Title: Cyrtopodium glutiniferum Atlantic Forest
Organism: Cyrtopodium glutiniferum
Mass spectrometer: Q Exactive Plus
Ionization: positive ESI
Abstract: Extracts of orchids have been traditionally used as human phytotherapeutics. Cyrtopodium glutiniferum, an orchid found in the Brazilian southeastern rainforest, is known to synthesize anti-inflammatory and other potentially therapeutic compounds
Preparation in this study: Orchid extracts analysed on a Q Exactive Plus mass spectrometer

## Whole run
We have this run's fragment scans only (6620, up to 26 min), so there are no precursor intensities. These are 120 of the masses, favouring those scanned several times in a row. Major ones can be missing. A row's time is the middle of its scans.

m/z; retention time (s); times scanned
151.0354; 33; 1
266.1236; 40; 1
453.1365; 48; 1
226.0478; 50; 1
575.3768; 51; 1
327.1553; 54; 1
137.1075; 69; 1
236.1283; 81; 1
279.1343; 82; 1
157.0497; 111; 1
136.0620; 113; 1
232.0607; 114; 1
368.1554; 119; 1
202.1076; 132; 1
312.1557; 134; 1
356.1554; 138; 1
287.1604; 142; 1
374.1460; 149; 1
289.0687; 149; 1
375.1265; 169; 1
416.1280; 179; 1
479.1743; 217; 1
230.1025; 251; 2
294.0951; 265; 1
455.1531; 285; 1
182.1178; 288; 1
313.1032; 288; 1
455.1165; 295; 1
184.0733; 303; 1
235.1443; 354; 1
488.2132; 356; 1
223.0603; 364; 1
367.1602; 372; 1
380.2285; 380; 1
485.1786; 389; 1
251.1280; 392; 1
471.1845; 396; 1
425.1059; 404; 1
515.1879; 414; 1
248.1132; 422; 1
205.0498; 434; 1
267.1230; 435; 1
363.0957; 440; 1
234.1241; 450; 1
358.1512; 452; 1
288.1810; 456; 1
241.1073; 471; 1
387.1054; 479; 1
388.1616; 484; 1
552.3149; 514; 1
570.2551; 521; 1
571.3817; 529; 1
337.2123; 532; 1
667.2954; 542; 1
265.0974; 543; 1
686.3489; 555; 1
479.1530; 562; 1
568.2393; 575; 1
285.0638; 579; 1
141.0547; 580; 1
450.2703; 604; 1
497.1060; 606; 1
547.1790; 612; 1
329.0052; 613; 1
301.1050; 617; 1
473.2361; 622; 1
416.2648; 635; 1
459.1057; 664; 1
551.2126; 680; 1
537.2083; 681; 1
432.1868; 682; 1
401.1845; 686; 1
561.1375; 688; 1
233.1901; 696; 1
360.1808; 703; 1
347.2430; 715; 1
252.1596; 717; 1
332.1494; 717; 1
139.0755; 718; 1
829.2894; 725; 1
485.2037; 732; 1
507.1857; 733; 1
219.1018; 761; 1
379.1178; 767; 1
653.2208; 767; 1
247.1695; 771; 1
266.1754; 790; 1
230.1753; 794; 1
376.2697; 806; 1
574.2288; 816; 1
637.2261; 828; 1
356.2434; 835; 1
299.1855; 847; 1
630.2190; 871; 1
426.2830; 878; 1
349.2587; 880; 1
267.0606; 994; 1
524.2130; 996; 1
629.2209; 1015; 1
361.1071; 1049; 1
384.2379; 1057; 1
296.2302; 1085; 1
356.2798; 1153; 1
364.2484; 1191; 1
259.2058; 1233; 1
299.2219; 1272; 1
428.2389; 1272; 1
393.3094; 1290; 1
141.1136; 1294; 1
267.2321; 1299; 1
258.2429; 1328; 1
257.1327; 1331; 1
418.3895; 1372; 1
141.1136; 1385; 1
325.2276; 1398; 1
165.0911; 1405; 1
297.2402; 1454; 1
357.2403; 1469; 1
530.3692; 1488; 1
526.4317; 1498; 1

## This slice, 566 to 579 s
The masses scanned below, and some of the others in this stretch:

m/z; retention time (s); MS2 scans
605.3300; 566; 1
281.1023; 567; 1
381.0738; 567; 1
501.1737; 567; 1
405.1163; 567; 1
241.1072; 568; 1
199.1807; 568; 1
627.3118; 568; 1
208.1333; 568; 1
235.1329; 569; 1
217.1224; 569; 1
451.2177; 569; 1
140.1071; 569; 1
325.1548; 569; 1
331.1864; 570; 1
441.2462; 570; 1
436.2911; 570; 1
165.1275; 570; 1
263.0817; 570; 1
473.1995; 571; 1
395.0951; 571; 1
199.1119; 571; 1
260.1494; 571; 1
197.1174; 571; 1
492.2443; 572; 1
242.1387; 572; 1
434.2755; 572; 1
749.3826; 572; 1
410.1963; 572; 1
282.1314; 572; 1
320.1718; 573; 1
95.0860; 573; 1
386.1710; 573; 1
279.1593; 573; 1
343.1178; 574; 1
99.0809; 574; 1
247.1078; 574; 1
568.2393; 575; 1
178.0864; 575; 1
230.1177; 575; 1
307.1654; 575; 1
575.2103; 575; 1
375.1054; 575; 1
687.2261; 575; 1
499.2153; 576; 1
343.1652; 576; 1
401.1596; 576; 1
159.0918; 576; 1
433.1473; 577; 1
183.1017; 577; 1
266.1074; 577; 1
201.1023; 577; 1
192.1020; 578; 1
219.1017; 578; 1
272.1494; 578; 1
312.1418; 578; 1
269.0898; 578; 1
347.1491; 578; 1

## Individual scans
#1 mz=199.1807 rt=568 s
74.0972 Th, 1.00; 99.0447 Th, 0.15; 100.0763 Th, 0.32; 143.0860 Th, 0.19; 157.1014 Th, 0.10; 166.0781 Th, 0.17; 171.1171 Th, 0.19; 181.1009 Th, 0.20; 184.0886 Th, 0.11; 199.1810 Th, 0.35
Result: Ion C11H23N2O+, likely [M+H]+ of C11H22N2O; structure open. (p = 0.91). Class: Organic carbonic acids and derivatives. A better scan would help confirm this.
Ranked candidates for C11H22N2O [M+H]+: 0.15 3-cyclohexyl-1,1-diethylurea, CCN(CC)C(=O)NC1CCCCC1 | 0.05 3-(cyclopentylmethyl)-1,1-diethylurea, CCN(CC)C(=O)NCC1CCCC1 | 0.80 other
Peaks: 199.1810 precursor | 100.0763 C5H10NO+ (C6H13N lost) | 74.0972 C4H12N+ (C7H11NO lost)

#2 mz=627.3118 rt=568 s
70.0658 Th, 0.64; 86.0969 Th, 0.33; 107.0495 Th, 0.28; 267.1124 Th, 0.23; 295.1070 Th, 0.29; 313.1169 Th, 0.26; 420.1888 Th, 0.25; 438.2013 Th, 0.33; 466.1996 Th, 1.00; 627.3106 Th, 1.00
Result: Ion C29H44N6NaO8+, likely [M+Na]+ of C29H44N6O8; structure open. This ion alone may not settle the call. (p = 0.93).
Peaks: 627.3106 precursor | 420.1888 C19H26N5O6+ | 313.1169 C15H18N2NaO4+ | 295.1070 C15H16N2NaO3+ | 107.0495 C7H7O+ | 86.0969 C5H12N+ | 70.0658 C4H8N+

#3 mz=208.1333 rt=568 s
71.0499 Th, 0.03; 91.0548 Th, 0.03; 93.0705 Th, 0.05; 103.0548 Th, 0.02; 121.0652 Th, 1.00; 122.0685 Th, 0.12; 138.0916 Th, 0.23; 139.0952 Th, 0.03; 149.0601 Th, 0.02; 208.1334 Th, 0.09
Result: The ion is C12H18NO2+. (p = 1.00). Class: Phenols.
Peaks: 208.1334 precursor | 138.0916 C8H12NO+ (C4H6O lost) | 121.0652 C8H9O+ (C4H9NO lost) | 93.0705 C7H9+ (C5H9NO2 lost)

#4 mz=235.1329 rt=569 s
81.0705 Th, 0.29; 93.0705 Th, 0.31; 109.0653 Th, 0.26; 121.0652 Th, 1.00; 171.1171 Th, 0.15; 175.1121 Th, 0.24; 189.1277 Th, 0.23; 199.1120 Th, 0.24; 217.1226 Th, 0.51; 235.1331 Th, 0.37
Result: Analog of Rupestonic acid (C=C(C(=O)O)C1CCC(C)C2CC(=O)C(C)=C2C1); mass difference -14.0157, -CH2. (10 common, 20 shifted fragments) Formula C14H18O3, [M+H]+. The link is tentative.
Peaks: 235.1331 precursor | 217.1226 C14H17O2+ (H2O lost) | 199.1120 C14H15O+ (2 H2O lost) | 189.1277 C13H17O+ (CH2O2 lost) | 175.1121 C12H15O+ (C2H4O2 lost) | 171.1171 C13H15+ (CH2O2 + H2O lost) | 121.0652 C8H9O+ (C6H10O2 lost) | 109.0653 C7H9O+ (C7H10O2 lost) | 93.0705 C7H9+ (C7H10O3 lost) | 81.0705 C6H9+ (C8H10O3 lost)

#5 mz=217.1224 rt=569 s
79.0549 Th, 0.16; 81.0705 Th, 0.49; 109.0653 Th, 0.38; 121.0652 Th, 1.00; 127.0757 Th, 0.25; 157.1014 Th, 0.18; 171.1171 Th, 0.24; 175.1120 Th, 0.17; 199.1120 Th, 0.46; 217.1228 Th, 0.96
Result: Elutes with scan 4, and the two masses fit one molecule, C14H18O3, as [M+H]+ there and [M+H-H2O]+ here. So this ion is probably C14H17O2+.
Peaks: 217.1228 precursor | 199.1120 C14H15O+ (H2O lost) | 175.1120 C12H15O+ (C2H2O lost) | 171.1171 C13H15+ (CH2O2 lost) | 157.1014 C12H13+ (C2H4O2 lost) | 127.0757 C7H11O2+ (C7H6 lost) | 121.0652 C8H9O+ (C6H8O lost) | 109.0653 C7H9O+ (C7H8O lost) | 81.0705 C6H9+ (C8H8O2 lost) | 79.0549 C6H7+ (C8H10O2 lost)

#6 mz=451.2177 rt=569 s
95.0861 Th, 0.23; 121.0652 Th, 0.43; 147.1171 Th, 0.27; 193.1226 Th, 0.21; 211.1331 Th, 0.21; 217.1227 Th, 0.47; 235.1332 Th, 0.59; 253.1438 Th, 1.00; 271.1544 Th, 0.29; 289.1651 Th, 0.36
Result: Ion C20H35O11+, likely [M+H]+ of C20H34O11; structure open. (p = 0.98).
Ranked candidates for C20H34O11 [M+H]+: 0.24 CC(CC=CCC(C)C(CC(=O)O)OC1OC(CO)C(O)C(O)C1O)C(O)CC(=O)O | 0.76 other
Peaks: 289.1651 C14H25O6+ (C6H10O5 lost) | 271.1544 C14H23O5+ (C6H12O6 lost) | 253.1438 C14H21O4+ (C6H14O7 lost) | 235.1332 C14H19O3+ | 217.1227 C14H17O2+ | 211.1331 C12H19O3+ | 193.1226 C12H17O2+ | 147.1171 C11H15+ | 121.0652 C8H9O+ | 95.0861 C7H11+

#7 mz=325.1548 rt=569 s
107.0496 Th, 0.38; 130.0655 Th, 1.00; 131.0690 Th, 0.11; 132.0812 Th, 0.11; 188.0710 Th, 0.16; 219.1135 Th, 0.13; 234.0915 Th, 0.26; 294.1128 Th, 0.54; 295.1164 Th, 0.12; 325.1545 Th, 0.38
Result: Ion C19H21N2O3+, likely [M+H]+ of C19H20N2O3; structure open. (p = 0.82).
Peaks: 325.1545 precursor | 294.1128 C18H16NO3+ (CH5N lost) | 234.0915 C16H12NO+ (C3H9NO2 lost) | 219.1135 C12H15N2O2+ (C7H6O lost) | 188.0710 C11H10NO2+ (C8H11NO lost) | 132.0812 C9H10N+ (C10H11NO3 lost) | 130.0655 C9H8N+ (C10H13NO3 lost) | 107.0496 C7H7O+

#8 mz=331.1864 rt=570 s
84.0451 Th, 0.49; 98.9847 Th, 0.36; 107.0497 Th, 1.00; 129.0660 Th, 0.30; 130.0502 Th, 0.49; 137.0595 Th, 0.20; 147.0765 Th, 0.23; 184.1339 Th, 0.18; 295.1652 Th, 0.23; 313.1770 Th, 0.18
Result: Ion C15H27N2O6+, likely [M+H]+ of C15H26N2O6; structure open. (p = 0.99). Class: Carboxylic acids and derivatives.
Ranked candidates for C15H26N2O6 [M+H]+: 0.12 NC(=O)CCC(NC(=O)CCCCCCCCC(=O)O)C(=O)O (in silico) | 0.88 other
Peaks: 313.1770 C15H25N2O5+ (H2O lost) | 184.1339 C10H18NO2+ (C5H9NO4 lost) | 147.0765 C5H11N2O3+ (C10H16O3 lost) | 137.0595 C8H9O2+ (C7H18N2O4 lost) | 130.0502 C5H8NO3+ | 129.0660 C5H9N2O2+ | 107.0497 C7H7O+ | 84.0451 C4H6NO+

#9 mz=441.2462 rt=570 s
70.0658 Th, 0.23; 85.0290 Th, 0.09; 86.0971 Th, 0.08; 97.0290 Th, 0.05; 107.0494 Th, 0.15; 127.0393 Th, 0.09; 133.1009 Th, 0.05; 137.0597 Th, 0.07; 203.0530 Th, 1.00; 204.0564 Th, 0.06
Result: Small ions: 127.0393 C6H7O3+, 107.0494 C7H7O+, 97.0290 C5H5O2+, 86.0971 C5H12N+, 85.0290 C4H5O2+, 70.0658 C4H8N+.

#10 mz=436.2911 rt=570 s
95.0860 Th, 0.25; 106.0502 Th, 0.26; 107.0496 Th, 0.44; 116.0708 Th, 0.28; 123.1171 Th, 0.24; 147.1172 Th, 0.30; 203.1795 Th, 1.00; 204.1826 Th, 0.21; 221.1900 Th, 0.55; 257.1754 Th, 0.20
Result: The ion is C21H42NO8+. (p = 0.94). Class: Prenol lipids.
Peaks: 257.1754 C14H25O4+ (C7H17NO4 lost) | 221.1900 C15H25O+ | 203.1795 C15H23+ | 147.1172 C11H15+ | 123.1171 C9H15+ | 107.0496 C7H7O+ | 95.0860 C7H11+

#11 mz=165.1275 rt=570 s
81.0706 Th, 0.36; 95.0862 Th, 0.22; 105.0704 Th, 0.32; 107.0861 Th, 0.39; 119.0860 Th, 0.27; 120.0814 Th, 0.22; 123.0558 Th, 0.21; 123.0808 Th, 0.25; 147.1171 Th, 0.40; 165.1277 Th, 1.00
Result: The ion is best explained as C11H17O+.
Peaks: 165.1277 precursor | 147.1171 C11H15+ (H2O lost) | 123.0808 C8H11O+ (C3H6 lost) | 119.0860 C9H11+ (C2H6O lost) | 107.0861 C8H11+ (C3H6O lost) | 105.0704 C8H9+ (C3H8O lost) | 95.0862 C7H11+ (C4H6O lost) | 81.0706 C6H9+ (C5H8O lost)

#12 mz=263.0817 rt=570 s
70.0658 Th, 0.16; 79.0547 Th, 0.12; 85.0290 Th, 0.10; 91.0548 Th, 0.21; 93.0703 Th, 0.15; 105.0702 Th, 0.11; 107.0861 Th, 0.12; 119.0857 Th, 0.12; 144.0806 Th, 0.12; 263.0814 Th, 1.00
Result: Tentative formulas, best first: C16H11N2O2+, score 0.68. Small ions: 119.0857 C9H11+, 107.0861 C8H11+, 105.0702 C8H9+, 93.0703 C7H9+, 91.0548 C7H7+, 85.0290 C4H5O2+, 79.0547 C6H7+, 70.0658 C4H8N+.

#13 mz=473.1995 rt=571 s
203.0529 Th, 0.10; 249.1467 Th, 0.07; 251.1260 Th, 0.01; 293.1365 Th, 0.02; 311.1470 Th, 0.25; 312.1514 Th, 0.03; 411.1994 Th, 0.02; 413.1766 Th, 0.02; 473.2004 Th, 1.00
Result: Comes out with scan 6, and the two masses fit one molecule, C20H34O11, as [M+H]+ there and [M+Na]+ here. The ion is then C20H34NaO11+.
Peaks: 473.2004 precursor | 311.1470 C14H24NaO6+ (C6H10O5 lost) | 293.1365 C14H22NaO5+ (C6H12O6 lost) | 249.1467 C13H22NaO3+ | 203.0529 C6H12NaO6+

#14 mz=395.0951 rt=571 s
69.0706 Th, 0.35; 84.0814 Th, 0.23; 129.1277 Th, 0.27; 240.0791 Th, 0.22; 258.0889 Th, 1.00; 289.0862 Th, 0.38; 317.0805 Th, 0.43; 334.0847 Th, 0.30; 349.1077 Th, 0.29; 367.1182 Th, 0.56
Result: Small ions: 129.1277 C8H17O+, 84.0814 C5H10N+, 69.0706 C5H9+.

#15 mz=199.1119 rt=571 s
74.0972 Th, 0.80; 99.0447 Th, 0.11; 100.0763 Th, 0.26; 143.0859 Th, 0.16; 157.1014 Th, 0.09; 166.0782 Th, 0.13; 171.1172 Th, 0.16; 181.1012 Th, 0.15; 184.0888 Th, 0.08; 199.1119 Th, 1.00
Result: Comes out with scan 4, and the two masses fit one molecule, C14H18O3, as [M+H]+ there and [M+H-2H2O]+ here. So this ion is probably C14H15O+.

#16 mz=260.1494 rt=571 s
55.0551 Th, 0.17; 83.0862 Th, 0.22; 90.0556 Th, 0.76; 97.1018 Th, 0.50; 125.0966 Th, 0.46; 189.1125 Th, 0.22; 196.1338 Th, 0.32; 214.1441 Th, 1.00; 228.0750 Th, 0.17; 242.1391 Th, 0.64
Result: Ion C12H22NO5+, likely [M+H]+ of C12H21NO5; structure open. (p = 0.99). Class: Carboxylic acids and derivatives.
Ranked candidates for C12H21NO5 [M+H]+: 0.20 CC(NC(=O)CCCCCCCC(=O)O)C(=O)O (in silico) | 0.80 other
Peaks: 242.1391 C12H20NO4+ (H2O lost) | 214.1441 C11H20NO3+ (CH2O2 lost) | 196.1338 C11H18NO2+ (CH2O2 + H2O lost) | 189.1125 C9H17O4+ (C3H5NO lost) | 125.0966 C8H13O+ (C4H9NO4 lost) | 97.1018 C7H13+ (C5H9NO5 lost) | 90.0556 C3H8NO2+ (C9H14O3 lost) | 83.0862 C6H11+ (C6H11NO5 lost) | 55.0551 C4H7+

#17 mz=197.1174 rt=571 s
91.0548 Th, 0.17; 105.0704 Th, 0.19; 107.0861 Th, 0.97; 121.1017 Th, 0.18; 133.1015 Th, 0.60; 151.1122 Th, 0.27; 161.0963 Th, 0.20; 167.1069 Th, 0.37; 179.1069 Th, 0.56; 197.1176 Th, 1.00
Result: Ion C11H17O3+, likely [M+H]+ of C11H16O3; structure open. (p = 0.96).
Peaks: 197.1176 precursor | 179.1069 C11H15O2+ (H2O lost) | 167.1069 C10H15O2+ (CH2O lost) | 161.0963 C11H13O+ (2 H2O lost) | 151.1122 C10H15O+ (CH2O2 lost) | 133.1015 C10H13+ (CH2O2 + H2O lost) | 121.1017 C9H13+ (C2H4O3 lost) | 107.0861 C8H11+ (C3H6O3 lost) | 105.0704 C8H9+ (C3H8O3 lost) | 91.0548 C7H7+ (C4H10O3 lost)

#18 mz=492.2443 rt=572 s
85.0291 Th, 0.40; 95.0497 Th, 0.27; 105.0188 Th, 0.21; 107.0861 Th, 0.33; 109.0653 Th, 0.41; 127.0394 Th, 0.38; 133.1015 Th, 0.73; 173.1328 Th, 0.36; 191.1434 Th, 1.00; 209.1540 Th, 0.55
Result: Ion C22H38NO11+, likely [M+NH4]+ of C22H34O11; structure open. (p = 0.99).
Peaks: 209.1540 C13H21O2+ | 191.1434 C13H19O+ | 173.1328 C13H17+ | 133.1015 C10H13+ | 127.0394 C6H7O3+ | 109.0653 C7H9O+ | 107.0861 C8H11+ | 105.0188 C3H5O4+ | 95.0497 C6H7O+ | 85.0291 C4H5O2+

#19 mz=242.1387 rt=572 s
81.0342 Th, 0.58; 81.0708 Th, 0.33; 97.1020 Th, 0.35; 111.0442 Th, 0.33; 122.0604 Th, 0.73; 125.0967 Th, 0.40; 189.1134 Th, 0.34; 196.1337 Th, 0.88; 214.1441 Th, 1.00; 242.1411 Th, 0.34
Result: The ion is C12H20NO4+. (p = 0.99).
Peaks: 242.1411 precursor | 214.1441 C11H20NO3+ (CO lost) | 196.1337 C11H18NO2+ (CH2O2 lost) | 189.1134 C9H17O4+ (C3H3N lost) | 125.0967 C8H13O+ (C4H7NO3 lost) | 122.0604 C7H8NO+ (C5H12O3 lost) | 111.0442 C6H7O2+ (C6H13NO2 lost) | 97.1020 C7H13+ (C5H7NO4 lost) | 81.0708 C6H9+ (C6H11NO4 lost) | 81.0342 C5H5O+ (C7H15NO3 lost)

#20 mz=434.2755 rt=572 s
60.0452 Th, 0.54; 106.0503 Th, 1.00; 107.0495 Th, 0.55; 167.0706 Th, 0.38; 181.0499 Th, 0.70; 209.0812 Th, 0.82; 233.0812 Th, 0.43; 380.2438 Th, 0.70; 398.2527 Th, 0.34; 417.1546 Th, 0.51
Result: Ion C21H40NO8+, likely [M+H]+ of C21H39NO8; structure open. (p = 0.90).
Peaks: 380.2438 C21H34NO5+ (3 H2O lost) | 233.0812 C13H13O4+ | 209.0812 C11H13O4+ | 181.0499 C9H9O4+ | 167.0706 C9H11O3+ | 107.0495 C7H7O+ | 106.0503 C3H8NO3+ | 60.0452 C2H6NO+

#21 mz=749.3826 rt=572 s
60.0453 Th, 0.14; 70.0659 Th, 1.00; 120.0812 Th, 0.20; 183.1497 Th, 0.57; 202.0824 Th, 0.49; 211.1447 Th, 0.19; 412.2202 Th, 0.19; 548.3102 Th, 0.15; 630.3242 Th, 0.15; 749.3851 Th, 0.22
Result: Small ions: 120.0812 C8H10N+.

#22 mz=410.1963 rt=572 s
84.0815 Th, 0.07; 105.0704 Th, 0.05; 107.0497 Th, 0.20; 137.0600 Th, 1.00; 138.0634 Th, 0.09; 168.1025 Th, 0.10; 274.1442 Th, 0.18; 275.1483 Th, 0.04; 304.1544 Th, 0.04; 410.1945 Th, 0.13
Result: Ion C24H28NO5+, likely [M+H]+ of C24H27NO5; structure open. (p = 0.75).
Peaks: 410.1945 precursor | 274.1442 C16H20NO3+ (C8H8O2 lost) | 168.1025 C9H14NO2+ | 137.0600 C8H9O2+ | 107.0497 C7H7O+ | 105.0704 C8H9+ | 84.0815 C5H10N+

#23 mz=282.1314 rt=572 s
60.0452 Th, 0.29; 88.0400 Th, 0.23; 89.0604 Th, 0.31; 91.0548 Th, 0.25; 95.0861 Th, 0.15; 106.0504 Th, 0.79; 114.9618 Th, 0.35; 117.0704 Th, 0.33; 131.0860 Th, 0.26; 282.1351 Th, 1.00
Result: Small ions: 131.0860 C10H11+, 117.0704 C9H9+, 106.0504 C3H8NO3+, 95.0861 C7H11+, 91.0548 C7H7+, 89.0604 C4H9O2+, 88.0400 C3H6NO2+.

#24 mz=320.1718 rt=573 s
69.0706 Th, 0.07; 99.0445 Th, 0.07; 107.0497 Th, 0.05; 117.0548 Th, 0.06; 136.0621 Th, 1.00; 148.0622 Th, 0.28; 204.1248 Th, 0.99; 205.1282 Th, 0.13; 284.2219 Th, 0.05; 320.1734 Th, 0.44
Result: Ion C15H22N5O3+, likely [M+H]+ of C15H21N5O3; structure open. (p = 0.96).
Peaks: 320.1734 precursor | 204.1248 C10H14N5+ (C5H8O3 lost) | 148.0622 C6H6N5+ (C9H16O3 lost) | 136.0621 C5H6N5+ (C10H16O3 lost) | 117.0548 C5H9O3+ | 107.0497 C7H7O+ | 99.0445 C5H7O2+ | 69.0706 C5H9+

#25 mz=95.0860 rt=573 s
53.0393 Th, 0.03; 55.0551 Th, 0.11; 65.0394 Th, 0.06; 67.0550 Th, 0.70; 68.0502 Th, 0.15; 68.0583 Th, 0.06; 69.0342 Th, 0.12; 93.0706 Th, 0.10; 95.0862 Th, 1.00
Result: The ion is C7H11+. (p = 1.00).
Peaks: 95.0862 precursor | 67.0550 C5H7+ (C2H4 lost) | 65.0394 C5H5+ (C2H6 lost) | 55.0551 C4H7+ (C3H4 lost) | 53.0393 C4H5+ (C3H6 lost)

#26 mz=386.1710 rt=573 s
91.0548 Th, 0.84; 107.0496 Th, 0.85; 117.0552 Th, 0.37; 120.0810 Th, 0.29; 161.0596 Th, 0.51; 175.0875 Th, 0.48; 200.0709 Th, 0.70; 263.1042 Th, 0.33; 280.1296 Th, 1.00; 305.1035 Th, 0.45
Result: Small ions: 120.0810 C8H10N+, 117.0552 C5H9O3+, 107.0496 C7H7O+, 91.0548 C7H7+.

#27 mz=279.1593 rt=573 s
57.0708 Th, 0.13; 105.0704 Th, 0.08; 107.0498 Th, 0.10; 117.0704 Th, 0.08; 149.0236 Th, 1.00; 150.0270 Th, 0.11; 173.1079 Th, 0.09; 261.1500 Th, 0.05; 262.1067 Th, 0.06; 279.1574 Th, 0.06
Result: Ion C16H23O4+, likely [M+H]+ of C16H22O4; structure open. (p = 0.97). Class: Benzene and substituted derivatives.
Ranked candidates for C16H22O4 [M+H]+: 0.25 Dibutyl phthalate, CCCCOC(=O)c1ccccc1C(=O)OCCCC | 0.10 Octyl hydrogen phthalate, CCCCCCCCOC(=O)c1ccccc1C(=O)O | 0.05 Butyl isobutyl phthalate, CCCCOC(=O)c1ccccc1C(=O)OCC(C)C | 0.04 Diisobutyl phthalate, CC(C)COC(=O)c1ccccc1C(=O)OCC(C)C | 0.56 other
Peaks: 279.1574 precursor | 261.1500 C16H21O3+ (H2O lost) | 149.0236 C8H5O3+ (C8H18O lost) | 117.0704 C9H9+ (C7H14O4 lost) | 107.0498 C7H7O+ (C9H16O3 lost) | 105.0704 C8H9+ (C8H14O4 lost) | 57.0708 C4H9+

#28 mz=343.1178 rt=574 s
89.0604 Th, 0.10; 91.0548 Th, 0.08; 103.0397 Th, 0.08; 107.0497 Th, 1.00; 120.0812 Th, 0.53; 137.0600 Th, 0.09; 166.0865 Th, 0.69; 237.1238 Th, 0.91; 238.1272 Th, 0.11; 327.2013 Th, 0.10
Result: Small ions: 120.0812 C8H10N+, 107.0497 C7H7O+, 103.0397 C4H7O3+, 91.0548 C7H7+, 89.0604 C4H9O2+.

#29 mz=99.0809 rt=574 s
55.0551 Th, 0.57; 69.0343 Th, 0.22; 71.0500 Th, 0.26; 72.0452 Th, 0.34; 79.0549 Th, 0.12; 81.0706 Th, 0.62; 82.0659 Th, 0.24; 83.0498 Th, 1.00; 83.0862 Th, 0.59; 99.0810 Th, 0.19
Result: Ion C6H11O+, likely [M+H]+ of C6H10O; structure open. (p = 0.94).
Peaks: 99.0810 precursor | 83.0498 C5H7O+ (CH4 lost) | 81.0706 C6H9+ (H2O lost) | 71.0500 C4H7O+ (C2H4 lost) | 69.0343 C4H5O+ (C2H6 lost) | 55.0551 C4H7+ (C2H4O lost)

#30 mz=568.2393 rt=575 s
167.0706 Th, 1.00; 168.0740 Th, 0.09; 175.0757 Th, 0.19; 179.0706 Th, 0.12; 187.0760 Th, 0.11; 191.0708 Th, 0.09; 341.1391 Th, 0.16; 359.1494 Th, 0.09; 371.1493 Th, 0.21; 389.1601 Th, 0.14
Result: [M+NH4]+ of C27H34O12; a weak lead is Scorzonoside, COc1cc(C2Oc3c(OC)cc(C=CCO)cc3C2CO)cc(OC)c1OC1OC(CO)C(O)C(O)C1O or something close to it. (p = 0.52). Class: 2-arylbenzofuran flavonoids.
Ranked candidates for C27H34O12 [M+NH4]+: 0.13 Scorzonoside, COc1cc(C2Oc3c(OC)cc(C=CCO)cc3C2CO)cc(OC)c1OC1OC(CO)C(O)C(O)C1O | 0.04 COc1cc(C2Oc3c(OC)cc(C=CCO)cc3C2COC2OC(CO)C(O)C(O)C2O)cc(OC)c1O | 0.83 other
Peaks: 389.1601 C21H25O7+ (C6H13NO5 lost) | 359.1494 C20H23O6+ | 341.1391 C20H21O5+ | 191.0708 C11H11O3+ | 187.0760 C12H11O2+ | 179.0706 C10H11O3+ | 175.0757 C11H11O2+ | 167.0706 C9H11O3+

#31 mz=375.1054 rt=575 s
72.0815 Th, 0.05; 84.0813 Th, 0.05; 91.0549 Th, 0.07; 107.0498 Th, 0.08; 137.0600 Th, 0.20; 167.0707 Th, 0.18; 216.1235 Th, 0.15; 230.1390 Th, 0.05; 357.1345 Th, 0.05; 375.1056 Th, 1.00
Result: Small ions: 107.0498 C7H7O+, 91.0549 C7H7+, 84.0813 C5H10N+, 72.0815 C4H10N+.

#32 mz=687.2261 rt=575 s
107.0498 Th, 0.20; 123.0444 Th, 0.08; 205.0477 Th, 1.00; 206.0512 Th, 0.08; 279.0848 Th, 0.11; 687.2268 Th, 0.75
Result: Ion C32H40NaO15+, likely [M+Na]+ of C32H40O15; structure open. (p = 0.86).
Peaks: 687.2268 precursor | 279.0848 C12H16NaO6+ | 205.0477 C9H10NaO4+ | 123.0444 C7H7O2+ | 107.0498 C7H7O+

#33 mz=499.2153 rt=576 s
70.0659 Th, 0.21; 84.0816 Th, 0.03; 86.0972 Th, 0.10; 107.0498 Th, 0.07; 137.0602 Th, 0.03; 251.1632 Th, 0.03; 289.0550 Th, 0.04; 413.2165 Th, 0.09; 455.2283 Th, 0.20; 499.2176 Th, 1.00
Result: Losses from the precursor: C3H2O3 to 413.2165. Small ions: 137.0602 C8H9O2+, 107.0498 C7H7O+, 86.0972 C5H12N+, 84.0816 C5H10N+.

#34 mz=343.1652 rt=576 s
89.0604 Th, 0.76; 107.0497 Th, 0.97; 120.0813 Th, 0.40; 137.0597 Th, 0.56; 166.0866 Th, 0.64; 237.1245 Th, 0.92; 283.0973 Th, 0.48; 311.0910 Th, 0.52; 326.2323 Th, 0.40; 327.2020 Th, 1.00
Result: Ion C19H23N2O4+, likely [M+H]+ of C19H22N2O4; structure open. (p = 0.81).
Peaks: 283.0973 C17H15O4+ (C2H8N2 lost) | 237.1245 C12H17N2O3+ (C7H6O lost) | 166.0866 C9H12NO2+ (C10H11NO2 lost) | 137.0597 C8H9O2+ | 120.0813 C8H10N+ | 107.0497 C7H7O+

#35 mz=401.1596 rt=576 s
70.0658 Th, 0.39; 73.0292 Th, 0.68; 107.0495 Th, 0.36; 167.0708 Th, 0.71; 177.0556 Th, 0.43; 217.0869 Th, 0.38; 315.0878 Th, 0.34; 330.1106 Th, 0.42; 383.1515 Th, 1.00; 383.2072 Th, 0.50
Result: Small ions: 107.0495 C7H7O+, 70.0658 C4H8N+.

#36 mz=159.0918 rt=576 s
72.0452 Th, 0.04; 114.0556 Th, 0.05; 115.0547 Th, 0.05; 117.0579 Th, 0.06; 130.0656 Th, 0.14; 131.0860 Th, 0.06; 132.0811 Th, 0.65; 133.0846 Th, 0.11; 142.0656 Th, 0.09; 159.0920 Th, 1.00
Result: Ion C10H11N2+, likely [M+H]+ of C10H10N2; structure open. (p = 0.76).
Peaks: 159.0920 precursor | 142.0656 C10H8N+ (NH3 lost) | 132.0811 C9H10N+ (HCN lost) | 130.0656 C9H8N+ (CH3N lost) | 115.0547 C9H7+ (CH4N2 lost)

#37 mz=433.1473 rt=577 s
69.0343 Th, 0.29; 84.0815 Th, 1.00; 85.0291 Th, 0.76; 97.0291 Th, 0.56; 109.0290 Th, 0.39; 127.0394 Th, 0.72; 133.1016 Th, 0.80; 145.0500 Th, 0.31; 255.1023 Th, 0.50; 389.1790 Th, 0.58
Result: Small ions: 145.0500 C6H9O4+, 133.1016 C10H13+, 127.0394 C6H7O3+, 109.0290 C6H5O2+, 97.0291 C5H5O2+, 85.0291 C4H5O2+, 84.0815 C5H10N+.

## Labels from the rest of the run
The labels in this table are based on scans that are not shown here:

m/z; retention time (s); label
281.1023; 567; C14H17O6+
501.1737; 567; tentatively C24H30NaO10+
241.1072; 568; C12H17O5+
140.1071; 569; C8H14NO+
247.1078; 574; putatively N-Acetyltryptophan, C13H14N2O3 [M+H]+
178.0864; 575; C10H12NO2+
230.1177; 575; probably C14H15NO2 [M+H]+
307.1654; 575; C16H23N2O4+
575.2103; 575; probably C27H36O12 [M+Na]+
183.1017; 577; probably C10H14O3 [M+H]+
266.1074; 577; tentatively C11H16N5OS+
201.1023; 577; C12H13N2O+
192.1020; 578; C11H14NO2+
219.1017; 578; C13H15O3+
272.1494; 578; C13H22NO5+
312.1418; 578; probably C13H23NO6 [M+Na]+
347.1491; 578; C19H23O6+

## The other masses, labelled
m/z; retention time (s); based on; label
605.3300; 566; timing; probably [M+H]+ of the molecule that gives 627.3118 (C29H44N6O8)
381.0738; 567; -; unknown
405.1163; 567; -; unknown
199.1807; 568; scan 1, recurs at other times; probably C11H22N2O [M+H]+ (perhaps background, or a peak's tail)
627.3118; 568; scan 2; probably C29H44N6O8 [M+Na]+
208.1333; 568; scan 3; C12H18NO2+
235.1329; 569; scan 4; probably C14H18O3 [M+H]+
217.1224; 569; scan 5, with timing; probably [M+H-H2O]+ of the molecule that gives 235.1329 (C14H18O3)
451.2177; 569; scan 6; probably C20H34O11 [M+H]+
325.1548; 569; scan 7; probably C19H20N2O3 [M+H]+
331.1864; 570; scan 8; probably C15H26N2O6 [M+H]+
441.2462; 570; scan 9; unknown
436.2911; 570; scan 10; C21H42NO8+
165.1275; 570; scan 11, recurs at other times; C11H17O+ (perhaps background, or a peak's tail)
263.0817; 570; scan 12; unknown
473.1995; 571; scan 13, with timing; probably [M+Na]+ of the molecule that gives 451.2177 (C20H34O11)
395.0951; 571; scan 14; unknown
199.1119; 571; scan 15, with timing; probably [M+H-2H2O]+ of the molecule that gives 235.1329 (C14H18O3)
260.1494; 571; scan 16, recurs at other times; probably C12H21NO5 [M+H]+ (perhaps background, or a peak's tail)
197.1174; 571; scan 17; probably C11H16O3 [M+H]+
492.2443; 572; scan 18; probably C22H34O11 [M+NH4]+
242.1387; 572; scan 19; C12H20NO4+
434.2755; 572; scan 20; probably C21H39NO8 [M+H]+
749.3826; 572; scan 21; unknown
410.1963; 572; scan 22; probably C24H27NO5 [M+H]+
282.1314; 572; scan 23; unknown
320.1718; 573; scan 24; probably C15H21N5O3 [M+H]+
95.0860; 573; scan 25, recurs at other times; C7H11+ (perhaps background, or a peak's tail)
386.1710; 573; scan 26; unknown
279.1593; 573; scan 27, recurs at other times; probably C16H22O4 [M+H]+ (perhaps background, or a peak's tail)
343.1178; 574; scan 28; unknown
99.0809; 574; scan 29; probably C6H10O [M+H]+
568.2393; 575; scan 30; tentatively Scorzonoside or an isomer, C27H34O12 [M+NH4]+
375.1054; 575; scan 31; unknown
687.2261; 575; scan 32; probably C32H40O15 [M+Na]+
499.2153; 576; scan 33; unknown
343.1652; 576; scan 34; probably C19H22N2O4 [M+H]+
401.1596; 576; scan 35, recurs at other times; unknown (perhaps background, or a peak's tail)
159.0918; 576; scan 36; probably C10H10N2 [M+H]+
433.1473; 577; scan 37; unknown
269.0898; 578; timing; probably [M+Na]+ of the molecule that gives 247.1078 (putatively N-Acetyltryptophan)

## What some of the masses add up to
- At 568 s, 2 masses probably come from one molecule, C29H44N6O8: 627.3118 [M+Na]+ and 605.3300 [M+H]+.
- At 569 s, 3 masses probably come from one molecule, C14H18O3: 235.1329 [M+H]+, 217.1224 [M+H-H2O]+ and 199.1119 [M+H-2H2O]+.
- At 569 s, 2 masses probably come from one molecule, C20H34O11: 451.2177 [M+H]+ and 473.1995 [M+Na]+.
- At 574 s, 2 masses probably come from one molecule, putatively N-Acetyltryptophan (C13H14N2O3): 247.1078 [M+H]+ and 269.0898 [M+Na]+.